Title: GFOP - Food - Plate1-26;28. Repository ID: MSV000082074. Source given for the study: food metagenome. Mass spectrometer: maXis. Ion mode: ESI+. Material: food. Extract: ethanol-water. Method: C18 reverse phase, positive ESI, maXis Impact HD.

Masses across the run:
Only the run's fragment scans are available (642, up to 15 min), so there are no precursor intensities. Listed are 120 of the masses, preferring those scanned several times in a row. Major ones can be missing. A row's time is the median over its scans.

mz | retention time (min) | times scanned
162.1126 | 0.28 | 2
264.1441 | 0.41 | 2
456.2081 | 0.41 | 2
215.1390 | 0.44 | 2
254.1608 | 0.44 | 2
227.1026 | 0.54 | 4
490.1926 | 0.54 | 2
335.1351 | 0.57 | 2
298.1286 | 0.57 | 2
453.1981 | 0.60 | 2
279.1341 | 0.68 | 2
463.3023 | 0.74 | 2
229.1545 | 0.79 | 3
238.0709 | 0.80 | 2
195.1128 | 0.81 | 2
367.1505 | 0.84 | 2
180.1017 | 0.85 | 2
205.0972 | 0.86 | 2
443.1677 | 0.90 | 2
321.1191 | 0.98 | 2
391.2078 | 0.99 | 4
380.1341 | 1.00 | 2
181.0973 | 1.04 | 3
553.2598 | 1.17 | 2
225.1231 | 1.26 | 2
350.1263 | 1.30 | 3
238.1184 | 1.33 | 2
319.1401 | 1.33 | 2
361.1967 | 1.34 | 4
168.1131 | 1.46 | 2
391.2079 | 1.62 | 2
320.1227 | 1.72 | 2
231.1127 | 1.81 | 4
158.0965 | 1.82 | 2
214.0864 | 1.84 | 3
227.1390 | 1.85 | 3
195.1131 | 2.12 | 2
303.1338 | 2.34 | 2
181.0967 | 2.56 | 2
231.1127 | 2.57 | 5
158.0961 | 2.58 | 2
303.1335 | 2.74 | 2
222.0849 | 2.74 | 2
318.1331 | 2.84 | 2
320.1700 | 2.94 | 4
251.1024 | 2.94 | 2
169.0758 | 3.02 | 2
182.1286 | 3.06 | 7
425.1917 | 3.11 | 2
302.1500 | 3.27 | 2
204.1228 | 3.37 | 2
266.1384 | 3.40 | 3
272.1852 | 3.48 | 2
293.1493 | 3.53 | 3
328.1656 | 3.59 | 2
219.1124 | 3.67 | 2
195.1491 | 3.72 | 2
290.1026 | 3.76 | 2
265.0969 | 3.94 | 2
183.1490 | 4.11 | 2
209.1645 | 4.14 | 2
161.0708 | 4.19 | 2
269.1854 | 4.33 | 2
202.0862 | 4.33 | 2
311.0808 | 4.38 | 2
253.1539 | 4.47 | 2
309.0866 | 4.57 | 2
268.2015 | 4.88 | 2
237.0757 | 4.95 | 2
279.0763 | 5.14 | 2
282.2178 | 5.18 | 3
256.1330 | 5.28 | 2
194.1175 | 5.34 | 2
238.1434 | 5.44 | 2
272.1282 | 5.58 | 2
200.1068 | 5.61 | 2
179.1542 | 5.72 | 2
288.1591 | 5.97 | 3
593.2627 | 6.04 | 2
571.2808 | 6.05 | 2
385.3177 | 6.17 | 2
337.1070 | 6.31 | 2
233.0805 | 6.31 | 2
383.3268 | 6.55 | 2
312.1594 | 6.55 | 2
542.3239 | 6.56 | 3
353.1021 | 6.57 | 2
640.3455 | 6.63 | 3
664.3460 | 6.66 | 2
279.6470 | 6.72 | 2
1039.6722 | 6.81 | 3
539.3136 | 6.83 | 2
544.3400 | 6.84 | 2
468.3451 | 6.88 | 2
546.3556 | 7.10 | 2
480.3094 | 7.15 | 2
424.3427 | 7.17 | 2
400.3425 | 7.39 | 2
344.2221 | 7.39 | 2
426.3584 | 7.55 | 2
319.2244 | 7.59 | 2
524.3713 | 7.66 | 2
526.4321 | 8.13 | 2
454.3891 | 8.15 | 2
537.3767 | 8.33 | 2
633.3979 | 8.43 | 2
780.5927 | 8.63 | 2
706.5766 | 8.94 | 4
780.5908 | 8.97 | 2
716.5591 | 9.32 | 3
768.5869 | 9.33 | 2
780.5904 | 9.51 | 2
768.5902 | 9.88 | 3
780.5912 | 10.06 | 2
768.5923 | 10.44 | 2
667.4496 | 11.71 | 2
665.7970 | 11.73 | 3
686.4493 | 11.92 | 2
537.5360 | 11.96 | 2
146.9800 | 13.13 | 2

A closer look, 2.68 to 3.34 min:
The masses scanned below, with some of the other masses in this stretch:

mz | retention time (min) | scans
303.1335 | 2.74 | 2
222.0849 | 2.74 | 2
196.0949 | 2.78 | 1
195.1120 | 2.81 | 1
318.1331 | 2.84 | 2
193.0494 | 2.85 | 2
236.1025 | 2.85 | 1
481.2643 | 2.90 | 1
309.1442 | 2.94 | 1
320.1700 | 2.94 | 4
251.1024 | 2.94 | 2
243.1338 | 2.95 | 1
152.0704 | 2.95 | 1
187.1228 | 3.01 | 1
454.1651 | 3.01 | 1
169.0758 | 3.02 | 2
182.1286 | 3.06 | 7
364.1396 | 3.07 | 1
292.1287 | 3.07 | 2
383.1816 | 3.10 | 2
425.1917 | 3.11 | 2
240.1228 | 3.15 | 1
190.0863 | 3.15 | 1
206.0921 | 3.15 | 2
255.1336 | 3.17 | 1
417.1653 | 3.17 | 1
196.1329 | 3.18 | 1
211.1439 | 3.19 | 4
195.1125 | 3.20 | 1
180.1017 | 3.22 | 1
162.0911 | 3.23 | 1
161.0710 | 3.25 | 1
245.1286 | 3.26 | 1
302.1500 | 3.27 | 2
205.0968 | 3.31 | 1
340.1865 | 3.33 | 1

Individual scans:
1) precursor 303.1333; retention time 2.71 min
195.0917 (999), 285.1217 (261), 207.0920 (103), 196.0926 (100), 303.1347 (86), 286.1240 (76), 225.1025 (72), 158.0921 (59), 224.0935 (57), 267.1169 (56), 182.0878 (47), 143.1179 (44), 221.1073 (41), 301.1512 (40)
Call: Ranked ion formulas (unconfirmed): C16H19N2O4+ 0.75. The first would be C16H18N2O4 as [M+H]+. Under C16H19N2O4+: fragment formulas: 225.1025 C14H13N2O+, 221.1073 C15H13N2+, 207.0920 C14H11N2+, 195.0917 C13H11N2+. Losses from the precursor: H2O to 285.1217.

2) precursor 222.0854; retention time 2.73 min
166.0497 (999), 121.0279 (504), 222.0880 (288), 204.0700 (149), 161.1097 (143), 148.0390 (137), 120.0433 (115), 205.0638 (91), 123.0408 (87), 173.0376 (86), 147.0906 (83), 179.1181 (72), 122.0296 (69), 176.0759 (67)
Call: Unknown.

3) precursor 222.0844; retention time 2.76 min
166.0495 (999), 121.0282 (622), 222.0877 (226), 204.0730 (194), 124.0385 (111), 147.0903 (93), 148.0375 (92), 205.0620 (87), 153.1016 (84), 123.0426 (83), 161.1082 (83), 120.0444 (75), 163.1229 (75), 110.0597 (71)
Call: Losses from the precursor: H2O to 204.0730.

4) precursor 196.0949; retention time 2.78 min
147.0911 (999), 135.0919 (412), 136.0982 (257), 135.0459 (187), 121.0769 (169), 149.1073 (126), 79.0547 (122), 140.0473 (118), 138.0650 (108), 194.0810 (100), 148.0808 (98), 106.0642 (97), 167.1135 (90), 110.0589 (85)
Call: No confident match or formula.

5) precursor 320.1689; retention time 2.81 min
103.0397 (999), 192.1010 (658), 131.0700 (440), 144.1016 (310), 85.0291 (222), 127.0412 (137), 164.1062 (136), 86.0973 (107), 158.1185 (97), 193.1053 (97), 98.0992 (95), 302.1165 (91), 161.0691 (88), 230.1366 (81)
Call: By mass alone: 131.0700 C6H11O3+, 85.0291 C4H5O2+.

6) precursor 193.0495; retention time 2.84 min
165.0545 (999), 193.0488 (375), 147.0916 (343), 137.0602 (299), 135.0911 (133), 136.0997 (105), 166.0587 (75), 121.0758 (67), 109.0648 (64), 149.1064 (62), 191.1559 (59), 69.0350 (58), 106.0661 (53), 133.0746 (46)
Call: Tentative composition C10H9O4+. This spectrum alone may not be enough to confirm it. (p = 0.84).
Fragment ions: m/z 193.0488 precursor; m/z 165.0545 C9H9O3+ loss of CO; m/z 137.0602 C8H9O2+ loss of C2O2; m/z 109.0648 C7H9O+ loss of C3O3

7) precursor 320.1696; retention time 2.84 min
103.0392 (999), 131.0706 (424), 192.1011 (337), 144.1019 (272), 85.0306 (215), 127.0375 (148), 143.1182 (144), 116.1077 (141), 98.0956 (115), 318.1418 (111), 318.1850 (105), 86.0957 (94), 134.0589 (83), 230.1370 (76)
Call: Ion C14H26NO7+, likely [M+H]+ of C14H25NO7; structure open. This scan alone may not settle the call. (p = 0.82).
Fragment ions: m/z 192.1011 C11H14NO2+; m/z 144.1019 C7H14NO2+; m/z 131.0706 C6H11O3+; m/z 116.1077 C6H14NO+; m/z 103.0392 C4H7O3+; m/z 98.0956 C6H12N+; m/z 86.0957 C5H12N+

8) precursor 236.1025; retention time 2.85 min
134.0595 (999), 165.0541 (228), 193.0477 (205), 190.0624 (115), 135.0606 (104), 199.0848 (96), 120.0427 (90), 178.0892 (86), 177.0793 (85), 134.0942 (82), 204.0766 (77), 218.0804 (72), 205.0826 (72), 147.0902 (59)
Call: Ranked ion formulas (unconfirmed): C11H14N3O3+ 0.18.

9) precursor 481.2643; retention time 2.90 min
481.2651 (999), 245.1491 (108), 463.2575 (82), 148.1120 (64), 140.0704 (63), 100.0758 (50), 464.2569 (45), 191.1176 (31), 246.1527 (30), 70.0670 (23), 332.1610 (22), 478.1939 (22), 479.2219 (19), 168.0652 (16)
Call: By mass alone: 148.1120 C10H14N+, 140.0704 C7H10NO2+, 100.0758 C5H10NO+.

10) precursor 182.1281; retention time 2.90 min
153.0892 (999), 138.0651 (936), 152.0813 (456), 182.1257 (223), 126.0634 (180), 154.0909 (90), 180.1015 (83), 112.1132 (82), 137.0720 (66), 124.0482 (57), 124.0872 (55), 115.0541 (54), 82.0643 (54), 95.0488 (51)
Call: Ion C9H16N3O+, likely [M+H]+ of C9H15N3O; structure open. This scan alone may not settle the call. (p = 0.84).
Fragment ions: m/z 153.0892 C7H11N3O+•; m/z 152.0813 C7H10N3O+ loss of C2H6; m/z 137.0720 C7H9N2O+ loss of C2H7N; m/z 124.0872 C6H10N3+ loss of C3H6O; m/z 95.0488 C6H7O+ loss of C3H9N3; m/z 82.0643 C5H8N+

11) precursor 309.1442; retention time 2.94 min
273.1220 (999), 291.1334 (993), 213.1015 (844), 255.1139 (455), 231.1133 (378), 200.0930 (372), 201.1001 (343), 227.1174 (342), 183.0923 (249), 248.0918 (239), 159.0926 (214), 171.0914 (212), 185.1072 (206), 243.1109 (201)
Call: Losses from the precursor: H2O to 291.1334, 2 H2O to 273.1220. By mass alone: 171.0914 C11H11N2+.

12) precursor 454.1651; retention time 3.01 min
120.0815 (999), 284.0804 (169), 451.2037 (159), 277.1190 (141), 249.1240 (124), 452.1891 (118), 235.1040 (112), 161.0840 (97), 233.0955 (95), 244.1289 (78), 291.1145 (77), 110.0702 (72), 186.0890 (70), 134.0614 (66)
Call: Ion C20H28N3O7S+, likely [M+H]+ of C20H27N3O7S; structure open. This scan alone may not settle the call. (p = 0.74).
Chance of each structure for C20H27N3O7S [M+H]+: 11% C=CC[S+]([O-])CC(NC(=O)C(Cc1ccccc1)NC(=O)CCC(N)C(=O)O)C(=O)O (in silico); 89% not listed
Fragment ions: m/z 284.0804 C9H18NO7S+; m/z 277.1190 C14H17N2O4+; m/z 249.1240 C13H17N2O3+; m/z 244.1289 C10H18N3O4+; m/z 120.0815 C8H10N+

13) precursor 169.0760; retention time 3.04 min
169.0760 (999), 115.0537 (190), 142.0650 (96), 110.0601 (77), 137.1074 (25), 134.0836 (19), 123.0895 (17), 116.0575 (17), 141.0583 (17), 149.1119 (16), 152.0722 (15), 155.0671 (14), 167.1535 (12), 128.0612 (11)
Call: Tentatively Norharman, c1ccc2c(c1)[nH]c1cnccc12 (C11H8N2, [M+H]+). This scan alone may not settle the call. (p = 0.51).
Chance of each structure for C11H8N2 [M+H]+: 51% Norharman, c1ccc2c(c1)[nH]c1cnccc12; 4% 5-Carboline, c1ccc2c(c1)[nH]c1ccncc12; 45% not listed
Fragment ions: m/z 169.0760 precursor; m/z 142.0650 C10H8N+ loss of HCN; m/z 115.0537 C9H7+ loss of C2H2N2

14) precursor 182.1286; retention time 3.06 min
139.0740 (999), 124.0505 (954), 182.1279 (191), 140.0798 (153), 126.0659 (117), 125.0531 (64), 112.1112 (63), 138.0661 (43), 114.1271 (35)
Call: Ion C9H16N3O+, likely [M+H]+ of C9H15N3O; structure open. (p = 0.98).
Fragment ions: m/z 182.1279 precursor; m/z 139.0740 C6H9N3O+•; m/z 138.0661 C6H8N3O+ loss of C3H8; m/z 126.0659 C5H8N3O+ loss of C4H8; m/z 124.0505 C5H6N3O+ loss of C4H10; m/z 112.1112 C7H14N+ loss of C2H2N2O

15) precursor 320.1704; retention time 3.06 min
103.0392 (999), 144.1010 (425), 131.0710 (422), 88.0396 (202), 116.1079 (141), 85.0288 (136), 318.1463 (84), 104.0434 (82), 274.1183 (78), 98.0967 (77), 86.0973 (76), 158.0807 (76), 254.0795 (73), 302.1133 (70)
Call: Ion C14H26NO7+, likely [M+H]+ of C14H25NO7; structure open. (p = 0.90).
Fragment ions: m/z 158.0807 C7H12NO3+; m/z 144.1010 C7H14NO2+; m/z 131.0710 C6H11O3+; m/z 116.1079 C6H14NO+; m/z 103.0392 C4H7O3+; m/z 98.0967 C6H12N+; m/z 88.0396 C3H6NO2+; m/z 86.0973 C5H12N+; m/z 85.0288 C4H5O2+

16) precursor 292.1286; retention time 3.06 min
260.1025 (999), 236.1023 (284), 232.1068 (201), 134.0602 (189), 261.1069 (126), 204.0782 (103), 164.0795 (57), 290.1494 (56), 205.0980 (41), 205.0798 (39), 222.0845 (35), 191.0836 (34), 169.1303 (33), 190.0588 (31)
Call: Ranked ion formulas (unconfirmed): C14H18N3O4+ 0.38. Losses from the precursor: CH4O to 260.1025, C2H4O2 to 232.1068.

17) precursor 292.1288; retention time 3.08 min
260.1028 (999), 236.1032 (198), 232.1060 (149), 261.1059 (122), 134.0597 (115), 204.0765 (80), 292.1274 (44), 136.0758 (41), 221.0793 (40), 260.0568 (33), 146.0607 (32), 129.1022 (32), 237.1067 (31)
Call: Ranked ion formulas (unconfirmed): C14H18N3O4+ 0.58. The first would be C14H17N3O4 as [M+H]+. Under C14H18N3O4+: fragments: 260.1028 C13H14N3O3+, 236.1032 C11H14N3O3+, 204.0765 C10H10N3O2+, 136.0758 C8H10NO+, 134.0597 C8H8NO+. Losses from the precursor: CH4O to 260.1028.

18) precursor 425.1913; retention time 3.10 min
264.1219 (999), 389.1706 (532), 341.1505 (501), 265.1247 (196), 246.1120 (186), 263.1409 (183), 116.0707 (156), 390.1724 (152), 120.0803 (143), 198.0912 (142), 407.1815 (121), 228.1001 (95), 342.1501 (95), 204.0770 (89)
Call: Ion C20H29N2O8+, likely [M+H]+ of C20H28N2O8; structure open. (p = 0.98). Class: Carboxylic acids and derivatives.
Chance of each structure for C20H28N2O8 [M+H]+: 19% O=C(CNC(Cc1ccccc1)C(=O)N1CCCC1C(=O)O)C(O)C(O)C(O)CO (in silico); 4% O=C(O)C1CCCN1C(=O)C(Cc1ccccc1)NCC1(O)OC(CO)C(O)C1O (in silico); 77% not listed
Fragment ions: m/z 407.1815 C20H27N2O7+ loss of H2O; m/z 389.1706 C20H25N2O6+ loss of 2 H2O; m/z 341.1505 C19H21N2O4+; m/z 246.1120 C14H16NO3+; m/z 198.0912 C13H12NO+; m/z 120.0803 C8H10N+; m/z 116.0707 C5H10NO2+

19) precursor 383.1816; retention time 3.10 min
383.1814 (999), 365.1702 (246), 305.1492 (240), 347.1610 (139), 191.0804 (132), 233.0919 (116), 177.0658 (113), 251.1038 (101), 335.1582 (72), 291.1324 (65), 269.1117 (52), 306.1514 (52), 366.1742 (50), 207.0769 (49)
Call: Ion C18H27N2O7+, likely [M+H]+ of C18H26N2O7; structure open. (p = 0.72).
Fragment ions: m/z 383.1814 precursor; m/z 365.1702 C18H25N2O6+ loss of H2O; m/z 347.1610 C18H23N2O5+ loss of 2 H2O; m/z 305.1492 C16H21N2O4+ loss of C2H6O3; m/z 233.0919 C12H13N2O3+; m/z 207.0769 C10H11N2O3+; m/z 177.0658 C9H9N2O2+

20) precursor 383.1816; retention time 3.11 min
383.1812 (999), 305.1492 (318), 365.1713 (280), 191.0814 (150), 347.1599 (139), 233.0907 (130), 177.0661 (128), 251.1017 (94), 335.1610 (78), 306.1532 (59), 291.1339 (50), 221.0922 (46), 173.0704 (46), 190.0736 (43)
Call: Ion C18H27N2O7+, likely [M+H]+ of C18H26N2O7; structure open. (p = 0.72).
Fragment ions: m/z 383.1812 precursor; m/z 365.1713 C18H25N2O6+ loss of H2O; m/z 347.1599 C18H23N2O5+ loss of 2 H2O; m/z 335.1610 C17H23N2O5+ loss of CH4O2; m/z 305.1492 C16H21N2O4+ loss of C2H6O3; m/z 291.1339 C15H19N2O4+ loss of C3H8O3; m/z 221.0922 C11H13N2O3+; m/z 191.0814 C10H11N2O2+; m/z 190.0736 C10H10N2O2+•; m/z 177.0661 C9H9N2O2+; m/z 173.0704 C10H9N2O+

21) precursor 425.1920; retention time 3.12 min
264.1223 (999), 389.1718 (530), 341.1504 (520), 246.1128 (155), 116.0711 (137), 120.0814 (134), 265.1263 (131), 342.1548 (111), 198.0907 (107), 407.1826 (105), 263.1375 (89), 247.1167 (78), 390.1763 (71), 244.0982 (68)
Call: Ion C20H29N2O8+, likely [M+H]+ of C20H28N2O8; structure open. (p = 0.99). Class: Carboxylic acids and derivatives.
Chance of each structure for C20H28N2O8 [M+H]+: 19% O=C(CNC(Cc1ccccc1)C(=O)N1CCCC1C(=O)O)C(O)C(O)C(O)CO (in silico); 4% O=C(O)C1CCCN1C(=O)C(Cc1ccccc1)NCC1(O)OC(CO)C(O)C1O (in silico); 77% not listed
Fragment ions: m/z 407.1826 C20H27N2O7+ loss of H2O; m/z 389.1718 C20H25N2O6+ loss of 2 H2O; m/z 341.1504 C19H21N2O4+; m/z 264.1223 C14H18NO4+; m/z 247.1167 C11H19O6+; m/z 246.1128 C14H16NO3+; m/z 198.0907 C13H12NO+; m/z 120.0814 C8H10N+; m/z 116.0711 C5H10NO2+

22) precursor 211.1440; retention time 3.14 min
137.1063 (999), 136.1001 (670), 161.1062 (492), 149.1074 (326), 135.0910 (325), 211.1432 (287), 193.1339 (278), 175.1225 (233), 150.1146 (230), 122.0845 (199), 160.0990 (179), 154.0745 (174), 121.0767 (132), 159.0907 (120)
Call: Ion C11H19N2O2+, likely [M+H]+ of C11H18N2O2; structure open. (p = 0.97). Class: Diazines.
Fragment ions: m/z 211.1432 precursor; m/z 193.1339 C11H17N2O+ loss of H2O; m/z 175.1225 C11H15N2+ loss of 2 H2O; m/z 160.0990 C10H12N2+•; m/z 154.0745 C7H10N2O2+•; m/z 150.1146 C9H14N2+•; m/z 149.1074 C9H13N2+ loss of C2H6O2; m/z 136.1001 C8H12N2+•; m/z 135.0910 C8H11N2+ loss of C3H8O2; m/z 122.0845 C7H10N2+•; m/z 121.0767 C7H9N2+ loss of C4H10O2

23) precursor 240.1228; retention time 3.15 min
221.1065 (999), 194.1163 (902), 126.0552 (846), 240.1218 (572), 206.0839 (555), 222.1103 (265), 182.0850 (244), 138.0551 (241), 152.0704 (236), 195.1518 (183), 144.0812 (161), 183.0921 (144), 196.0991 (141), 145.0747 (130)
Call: Tentative composition C12H18NO4+.

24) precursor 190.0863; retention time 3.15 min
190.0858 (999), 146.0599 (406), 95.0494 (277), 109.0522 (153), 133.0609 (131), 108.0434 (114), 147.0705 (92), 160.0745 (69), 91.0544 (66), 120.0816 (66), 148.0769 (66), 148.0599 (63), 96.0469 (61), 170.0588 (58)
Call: Tentative composition C11H12NO2+. May be an in-source fragment. (p = 0.62).
Fragment ions: m/z 190.0858 precursor; m/z 146.0599 C9H8NO+ loss of C2H4O; m/z 120.0816 C8H10N+ loss of C3H2O2; m/z 109.0522 C6H7NO+•; m/z 95.0494 C6H7O+ loss of C5H5NO; m/z 91.0544 C7H7+ loss of C4H5NO2

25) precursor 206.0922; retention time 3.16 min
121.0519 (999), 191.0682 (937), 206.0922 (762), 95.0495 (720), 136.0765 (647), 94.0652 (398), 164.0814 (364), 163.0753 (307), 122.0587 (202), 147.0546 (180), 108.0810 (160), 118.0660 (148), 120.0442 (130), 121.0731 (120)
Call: Ion C10H12N3O2+, likely [M+H]+ of C10H11N3O2; structure open. (p = 0.95).
Fragment ions: m/z 206.0922 precursor; m/z 191.0682 C9H9N3O2+•; m/z 164.0814 C8H10N3O+ loss of C2H2O; m/z 147.0546 C8H7N2O+ loss of C2H5NO; m/z 136.0765 C8H10NO+ loss of C2H2N2O; m/z 121.0519 C7H7NO+•; m/z 120.0442 C7H6NO+ loss of C3H6N2O; m/z 118.0660 C8H8N+ loss of C2H4N2O2; m/z 108.0810 C7H10N+ loss of C3H2N2O2; m/z 95.0495 C6H7O+; m/z 94.0652 C6H8N+

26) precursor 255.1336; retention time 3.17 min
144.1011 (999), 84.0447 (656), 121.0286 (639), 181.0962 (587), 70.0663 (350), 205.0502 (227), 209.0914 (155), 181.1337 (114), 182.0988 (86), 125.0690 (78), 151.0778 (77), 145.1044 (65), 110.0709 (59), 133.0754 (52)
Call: Losses from the precursor: C2H6O to 209.0914, C2H2O3 to 181.1337. By mass alone: 110.0709 C5H8N3+, 84.0447 C4H6NO+.

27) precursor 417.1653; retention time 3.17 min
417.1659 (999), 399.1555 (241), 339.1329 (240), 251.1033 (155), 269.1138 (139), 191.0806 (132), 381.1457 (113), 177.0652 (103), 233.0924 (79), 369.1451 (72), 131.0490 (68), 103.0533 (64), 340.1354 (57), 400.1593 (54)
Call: Losses from the precursor: H2O to 399.1555.

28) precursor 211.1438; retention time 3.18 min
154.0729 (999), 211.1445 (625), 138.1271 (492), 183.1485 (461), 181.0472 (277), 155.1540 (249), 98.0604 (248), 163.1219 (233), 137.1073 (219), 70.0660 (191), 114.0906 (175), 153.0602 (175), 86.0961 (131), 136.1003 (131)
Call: [M+H]+ of C11H18N2O2; probably Cyclo(proline-leucine), CC(C)CC1NC(=O)C2CCCN2C1=O or a near isomer. (p = 0.80). Class: Carboxylic acids and derivatives.
Fragment ions: m/z 211.1445 precursor; m/z 183.1485 C10H19N2O+ loss of CO; m/z 155.1540 C9H19N2+ loss of C2O2; m/z 154.0729 C7H10N2O2+•; m/z 138.1271 C9H16N+ loss of C2H3NO2; m/z 137.1073 C8H13N2+ loss of C3H6O2; m/z 136.1003 C8H12N2+•; m/z 114.0906 C6H12NO+ loss of C5H7NO; m/z 98.0604 C5H8NO+; m/z 86.0961 C5H12N+; m/z 70.0660 C4H8N+

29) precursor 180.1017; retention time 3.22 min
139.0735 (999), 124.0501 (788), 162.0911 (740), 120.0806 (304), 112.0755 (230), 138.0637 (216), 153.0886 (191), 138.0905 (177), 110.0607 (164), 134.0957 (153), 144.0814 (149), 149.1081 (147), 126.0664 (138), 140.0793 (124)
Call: Ion formula C10H14NO2+; adduct and structure open. Much of the strong signal is not assigned to this ion.

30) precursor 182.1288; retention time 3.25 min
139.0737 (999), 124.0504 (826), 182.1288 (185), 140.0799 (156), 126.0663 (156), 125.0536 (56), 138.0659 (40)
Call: Ion C9H16N3O+, likely [M+H]+ of C9H15N3O; structure open. (p = 0.98).
Fragment ions: m/z 182.1288 precursor; m/z 139.0737 C6H9N3O+•; m/z 138.0659 C6H8N3O+ loss of C3H8; m/z 126.0663 C5H8N3O+ loss of C4H8; m/z 124.0504 C5H6N3O+ loss of C4H10

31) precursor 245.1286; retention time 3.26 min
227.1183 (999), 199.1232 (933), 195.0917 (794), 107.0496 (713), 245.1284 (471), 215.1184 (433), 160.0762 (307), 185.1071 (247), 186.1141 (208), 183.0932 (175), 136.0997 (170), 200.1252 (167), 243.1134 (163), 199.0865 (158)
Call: Ion formula C14H17N2O2+; adduct and structure open. (p = 0.99).
Fragment ions: m/z 245.1284 precursor; m/z 227.1183 C14H15N2O+ loss of H2O; m/z 215.1184 C13H15N2O+ loss of CH2O; m/z 199.1232 C13H15N2+ loss of CH2O2; m/z 199.0865 C12H11N2O+ loss of C2H6O; m/z 195.0917 C13H11N2+; m/z 185.1071 C12H13N2+ loss of C2H4O2; m/z 160.0762 C10H10NO+ loss of C4H7NO; m/z 136.0997 C8H12N2+•; m/z 107.0496 C7H7O+

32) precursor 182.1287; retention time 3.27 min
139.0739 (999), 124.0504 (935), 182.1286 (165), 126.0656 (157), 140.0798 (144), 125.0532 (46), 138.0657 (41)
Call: Ion C9H16N3O+, likely [M+H]+ of C9H15N3O; structure open. (p = 0.98).
Fragment ions: m/z 182.1286 precursor; m/z 139.0739 C6H9N3O+•; m/z 138.0657 C6H8N3O+ loss of C3H8; m/z 126.0656 C5H8N3O+ loss of C4H8; m/z 124.0504 C5H6N3O+ loss of C4H10

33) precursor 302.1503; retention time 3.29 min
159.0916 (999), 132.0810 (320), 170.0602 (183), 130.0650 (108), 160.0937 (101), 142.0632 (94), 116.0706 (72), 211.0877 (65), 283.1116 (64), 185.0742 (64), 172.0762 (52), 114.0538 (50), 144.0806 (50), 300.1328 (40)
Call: [M+H]+ of C16H19N3O3; probably trp-pro, NC(Cc1c[nH]c2ccccc12)C(=O)N1CCCC1C(=O)O or a near isomer. (p = 0.82). Class: Carboxylic acids and derivatives.
Fragment ions: m/z 211.0877 C13H11N2O+ loss of C3H9NO2; m/z 172.0762 C11H10NO+; m/z 170.0602 C11H8NO+; m/z 159.0916 C10H11N2+; m/z 144.0806 C10H10N+; m/z 132.0810 C9H10N+; m/z 130.0650 C9H8N+; m/z 116.0706 C5H10NO2+

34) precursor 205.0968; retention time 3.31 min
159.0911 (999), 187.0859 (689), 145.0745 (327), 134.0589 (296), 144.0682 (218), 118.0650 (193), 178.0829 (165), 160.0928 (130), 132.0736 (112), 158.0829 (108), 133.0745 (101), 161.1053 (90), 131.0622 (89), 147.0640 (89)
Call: Tentative composition C11H13N2O2+. This spectrum alone may not be enough to confirm it. (p = 0.80).
Fragment ions: m/z 187.0859 C11H11N2O+ loss of H2O; m/z 159.0911 C10H11N2+ loss of CH2O2; m/z 158.0829 C10H10N2+•; m/z 144.0682 C9H8N2+•; m/z 118.0650 C8H8N+ loss of C3H5NO2

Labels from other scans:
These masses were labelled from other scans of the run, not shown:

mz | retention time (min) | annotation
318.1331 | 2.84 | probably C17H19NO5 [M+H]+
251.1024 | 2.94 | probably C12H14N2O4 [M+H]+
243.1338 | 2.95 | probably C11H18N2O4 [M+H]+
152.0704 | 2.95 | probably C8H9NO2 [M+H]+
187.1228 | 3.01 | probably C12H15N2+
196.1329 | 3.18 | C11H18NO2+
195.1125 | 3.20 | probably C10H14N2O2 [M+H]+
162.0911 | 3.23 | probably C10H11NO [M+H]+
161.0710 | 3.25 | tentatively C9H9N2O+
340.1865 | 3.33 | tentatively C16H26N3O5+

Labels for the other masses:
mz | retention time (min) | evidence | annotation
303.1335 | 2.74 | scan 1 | not assigned
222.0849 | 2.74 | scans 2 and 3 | not assigned
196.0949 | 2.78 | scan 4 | not assigned
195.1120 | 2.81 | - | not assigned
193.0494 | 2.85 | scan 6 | tentatively C10H9O4+
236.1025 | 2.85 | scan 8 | not assigned
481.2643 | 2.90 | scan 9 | not assigned
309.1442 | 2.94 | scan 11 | not assigned
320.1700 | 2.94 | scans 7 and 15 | probably C14H25NO7 [M+H]+
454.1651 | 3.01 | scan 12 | probably C20H27N3O7S [M+H]+
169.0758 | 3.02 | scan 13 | tentatively Norharman, C11H8N2 [M+H]+
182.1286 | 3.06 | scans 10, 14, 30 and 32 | probably C9H15N3O [M+H]+
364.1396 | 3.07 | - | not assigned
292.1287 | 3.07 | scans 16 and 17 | not assigned
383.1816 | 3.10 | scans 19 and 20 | probably C18H26N2O7 [M+H]+
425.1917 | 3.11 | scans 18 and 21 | probably C20H28N2O8 [M+H]+
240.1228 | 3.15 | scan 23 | tentatively C12H18NO4+
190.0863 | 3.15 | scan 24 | tentatively C11H12NO2+
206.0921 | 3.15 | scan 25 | probably C10H11N3O2 [M+H]+
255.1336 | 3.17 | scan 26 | not assigned
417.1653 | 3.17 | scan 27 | not assigned
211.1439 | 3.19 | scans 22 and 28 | likely Cyclo(proline-leucine) or an isomer, C11H18N2O2 [M+H]+
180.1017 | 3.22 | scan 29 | probably C10H14NO2+ (the spectrum may be mixed)
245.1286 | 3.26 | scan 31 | C14H17N2O2+
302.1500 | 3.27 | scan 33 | likely trp-pro or an isomer, C16H19N3O3 [M+H]+
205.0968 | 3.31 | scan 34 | tentatively C11H13N2O2+